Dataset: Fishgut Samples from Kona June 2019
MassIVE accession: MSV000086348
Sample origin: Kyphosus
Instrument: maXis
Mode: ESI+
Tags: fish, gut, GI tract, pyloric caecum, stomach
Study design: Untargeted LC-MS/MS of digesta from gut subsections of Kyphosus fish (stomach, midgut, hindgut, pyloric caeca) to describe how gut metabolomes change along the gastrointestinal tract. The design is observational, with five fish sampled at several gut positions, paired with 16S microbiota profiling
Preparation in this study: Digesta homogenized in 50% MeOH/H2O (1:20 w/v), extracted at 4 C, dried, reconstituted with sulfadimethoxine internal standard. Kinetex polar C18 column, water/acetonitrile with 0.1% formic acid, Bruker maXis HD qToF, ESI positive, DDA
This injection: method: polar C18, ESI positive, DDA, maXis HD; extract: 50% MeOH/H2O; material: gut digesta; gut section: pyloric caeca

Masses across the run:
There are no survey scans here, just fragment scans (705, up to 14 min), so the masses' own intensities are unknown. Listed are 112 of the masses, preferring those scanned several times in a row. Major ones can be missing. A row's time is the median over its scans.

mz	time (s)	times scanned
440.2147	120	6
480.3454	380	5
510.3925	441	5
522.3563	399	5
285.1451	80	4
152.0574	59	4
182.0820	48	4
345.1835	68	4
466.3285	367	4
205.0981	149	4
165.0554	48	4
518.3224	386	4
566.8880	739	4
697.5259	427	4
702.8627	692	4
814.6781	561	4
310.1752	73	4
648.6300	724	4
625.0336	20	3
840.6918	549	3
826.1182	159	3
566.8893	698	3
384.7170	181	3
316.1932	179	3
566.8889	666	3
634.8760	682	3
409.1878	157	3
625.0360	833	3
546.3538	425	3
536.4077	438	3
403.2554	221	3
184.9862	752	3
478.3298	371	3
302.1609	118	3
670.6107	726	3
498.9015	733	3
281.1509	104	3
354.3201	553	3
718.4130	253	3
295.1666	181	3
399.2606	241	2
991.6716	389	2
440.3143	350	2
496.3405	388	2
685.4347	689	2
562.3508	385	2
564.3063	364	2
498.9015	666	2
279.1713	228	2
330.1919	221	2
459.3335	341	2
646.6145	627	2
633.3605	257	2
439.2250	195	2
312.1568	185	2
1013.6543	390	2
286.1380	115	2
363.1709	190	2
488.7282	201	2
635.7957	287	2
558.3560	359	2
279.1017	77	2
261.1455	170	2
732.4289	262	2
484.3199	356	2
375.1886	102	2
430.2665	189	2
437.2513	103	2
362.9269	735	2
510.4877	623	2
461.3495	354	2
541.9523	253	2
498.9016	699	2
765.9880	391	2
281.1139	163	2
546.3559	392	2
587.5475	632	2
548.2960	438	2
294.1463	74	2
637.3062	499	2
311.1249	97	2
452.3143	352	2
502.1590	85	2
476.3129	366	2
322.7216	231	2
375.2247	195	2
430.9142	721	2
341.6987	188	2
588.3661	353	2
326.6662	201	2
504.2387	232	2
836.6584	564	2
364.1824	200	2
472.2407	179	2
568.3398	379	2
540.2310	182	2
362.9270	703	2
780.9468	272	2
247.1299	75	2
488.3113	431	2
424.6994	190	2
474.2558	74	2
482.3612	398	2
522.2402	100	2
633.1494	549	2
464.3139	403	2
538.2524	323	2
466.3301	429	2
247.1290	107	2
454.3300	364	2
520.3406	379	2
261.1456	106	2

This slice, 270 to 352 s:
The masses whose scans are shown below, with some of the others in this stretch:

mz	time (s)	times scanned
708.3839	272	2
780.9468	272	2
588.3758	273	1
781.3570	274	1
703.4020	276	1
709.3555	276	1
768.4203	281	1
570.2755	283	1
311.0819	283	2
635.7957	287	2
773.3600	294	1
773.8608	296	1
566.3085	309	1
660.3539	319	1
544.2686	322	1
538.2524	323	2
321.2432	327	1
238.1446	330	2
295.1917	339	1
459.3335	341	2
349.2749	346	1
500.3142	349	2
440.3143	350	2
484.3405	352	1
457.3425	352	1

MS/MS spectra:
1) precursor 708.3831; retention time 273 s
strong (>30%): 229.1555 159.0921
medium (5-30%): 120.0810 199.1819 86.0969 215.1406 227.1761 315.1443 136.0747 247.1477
Fragments with one fitting formula: 159.0921 C10H11N2+, 86.0969 C5H12N+. Often a marker: 159.0921 (tryptophan immonium), 86.0969 (leucine or isoleucine immonium); isomers are possible. Formula: undetermined. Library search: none.

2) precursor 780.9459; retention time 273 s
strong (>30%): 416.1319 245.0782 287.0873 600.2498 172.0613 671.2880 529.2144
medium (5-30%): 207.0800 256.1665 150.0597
Formula: undetermined. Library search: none.

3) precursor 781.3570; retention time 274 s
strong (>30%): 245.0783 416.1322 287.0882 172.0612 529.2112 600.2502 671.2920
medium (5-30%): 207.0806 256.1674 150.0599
Formula: undetermined. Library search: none.

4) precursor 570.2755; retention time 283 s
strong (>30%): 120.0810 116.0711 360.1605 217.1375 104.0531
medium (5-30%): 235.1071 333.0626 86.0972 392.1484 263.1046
Fragments with one fitting formula: 116.0711 C5H10NO2+, 86.0972 C5H12N+. Often a marker: 86.0972 (leucine or isoleucine immonium); isomers are possible. Formula: undetermined. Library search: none.

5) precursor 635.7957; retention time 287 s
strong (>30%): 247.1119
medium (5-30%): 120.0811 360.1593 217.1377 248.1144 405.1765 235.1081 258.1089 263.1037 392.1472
Formula: undetermined. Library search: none.

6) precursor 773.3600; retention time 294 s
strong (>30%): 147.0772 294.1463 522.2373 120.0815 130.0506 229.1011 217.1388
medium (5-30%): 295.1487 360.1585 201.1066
Fragments with one fitting formula: 130.0506 C5H8NO3+. Formula: undetermined. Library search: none.

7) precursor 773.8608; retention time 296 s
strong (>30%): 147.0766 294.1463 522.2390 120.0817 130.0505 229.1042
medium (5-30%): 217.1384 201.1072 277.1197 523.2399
Fragments with one fitting formula: 147.0766 C5H11N2O3+, 130.0505 C5H8NO3+. Formula: undetermined. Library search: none.

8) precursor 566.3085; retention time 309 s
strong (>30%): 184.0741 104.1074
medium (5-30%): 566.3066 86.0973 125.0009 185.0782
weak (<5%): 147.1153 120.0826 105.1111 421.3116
Best ion formula, uncertain: C26H49NO10P+.
Assigned peaks: 566.3066: precursor | 421.3116: C22H46O5P+ | 184.0741: C5H15NO4P+ | 125.0009: C2H6O4P+ | 104.1074: C5H14NO+ | 86.0973: C5H12N+

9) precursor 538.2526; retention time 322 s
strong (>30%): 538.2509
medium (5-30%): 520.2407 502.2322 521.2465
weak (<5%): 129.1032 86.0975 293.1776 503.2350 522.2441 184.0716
Neutral losses: 2 H2O to 502.2322. Fragments with one fitting formula: 86.0975 C5H12N+. Formula: undetermined. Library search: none.

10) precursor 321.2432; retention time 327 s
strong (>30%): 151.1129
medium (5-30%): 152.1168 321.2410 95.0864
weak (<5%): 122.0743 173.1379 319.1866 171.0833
Likely formula C20H32O3 ([M+H]+, ion C20H33O3+).
Structure candidates for C20H32O3 [M+H]+, most likely first: 36% 11-(3,4-dimethyl-5-propylfuran-2-yl)undec-10-enoic acid, CCCc1oc(C=CCCCCCCCCC(=O)O)c(C)c1C | 64% something else
Assigned peaks: 321.2410: precursor | 151.1129: C10H15O+ | 95.0864: C7H11+

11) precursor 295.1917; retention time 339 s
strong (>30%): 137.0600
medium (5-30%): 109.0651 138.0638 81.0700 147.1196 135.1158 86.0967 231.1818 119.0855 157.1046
Ranked ion formulas (unconfirmed): C17H27O4+, score 0.64. If right, neutral C17H26O4, [M+H]+. Assuming C17H27O4+: peaks explained: 137.0600 C8H9O2+, 119.0855 C9H11+, 109.0651 C7H9O+, 81.0700 C6H9+. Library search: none.

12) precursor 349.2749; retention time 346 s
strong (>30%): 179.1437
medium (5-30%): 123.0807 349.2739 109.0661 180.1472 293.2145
[M+H]+ of C22H36O3; a weak lead is 12,15-Epoxy-13,14-dimethyleicosa-10,12,14-trienoic acid, CCCCCc1oc(C=CCCCCCCCCC(=O)O)c(C)c1C or something close to it.
Structure candidates for C22H36O3 [M+H]+, most likely first: 32% 12,15-Epoxy-13,14-dimethyleicosa-10,12,14-trienoic acid, CCCCCc1oc(C=CCCCCCCCCC(=O)O)c(C)c1C | 4% 10-(4-octylfuran-3-yl)dec-8-enoic acid, CCCCCCCCc1cocc1CC=CCCCCCCC(=O)O | 64% something else
Assigned peaks: 349.2739: precursor | 293.2145: C18H29O3+ | 179.1437: C12H19O+ | 123.0807: C8H11O+ | 109.0661: C7H9O+

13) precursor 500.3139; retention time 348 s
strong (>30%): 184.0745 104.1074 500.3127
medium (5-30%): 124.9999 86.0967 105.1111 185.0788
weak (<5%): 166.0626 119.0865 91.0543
Ion formula C26H47NO6P+; adduct and structure open. Class: Glycerophospholipids.
Assigned peaks: 500.3127: precursor | 184.0745: C5H15NO4P+ | 166.0626: C5H13NO3P+ | 124.9999: C2H6O4P+ | 104.1074: C5H14NO+ | 86.0967: C5H12N+

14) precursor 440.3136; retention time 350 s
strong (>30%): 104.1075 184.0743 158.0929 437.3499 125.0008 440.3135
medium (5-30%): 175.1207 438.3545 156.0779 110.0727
Fragments with one fitting formula: 104.1075 C5H14NO+. Often a marker: 104.1075 (choline); isomers are possible. Formula: undetermined. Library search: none.

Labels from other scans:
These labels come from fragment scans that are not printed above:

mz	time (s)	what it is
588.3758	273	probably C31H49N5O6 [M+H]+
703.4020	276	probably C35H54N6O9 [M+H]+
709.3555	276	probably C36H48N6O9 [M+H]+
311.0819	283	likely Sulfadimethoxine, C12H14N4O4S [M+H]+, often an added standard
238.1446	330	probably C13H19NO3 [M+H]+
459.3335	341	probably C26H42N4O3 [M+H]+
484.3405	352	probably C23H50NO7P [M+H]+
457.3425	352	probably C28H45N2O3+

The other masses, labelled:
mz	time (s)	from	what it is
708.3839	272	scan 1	not assigned
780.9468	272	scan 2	not assigned
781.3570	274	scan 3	not assigned
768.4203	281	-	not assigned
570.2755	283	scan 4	not assigned
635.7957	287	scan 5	not assigned
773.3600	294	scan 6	not assigned
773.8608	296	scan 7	not assigned
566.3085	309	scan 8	tentatively C26H49NO10P+
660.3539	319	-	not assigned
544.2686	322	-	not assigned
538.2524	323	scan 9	not assigned
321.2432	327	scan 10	probably C20H32O3 [M+H]+
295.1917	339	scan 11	not assigned
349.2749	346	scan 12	tentatively 12,15-Epoxy-13,14-dimethyleicosa-10,12,14-trienoic acid or an isomer, C22H36O3 [M+H]+
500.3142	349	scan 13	C26H47NO6P+
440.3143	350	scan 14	not assigned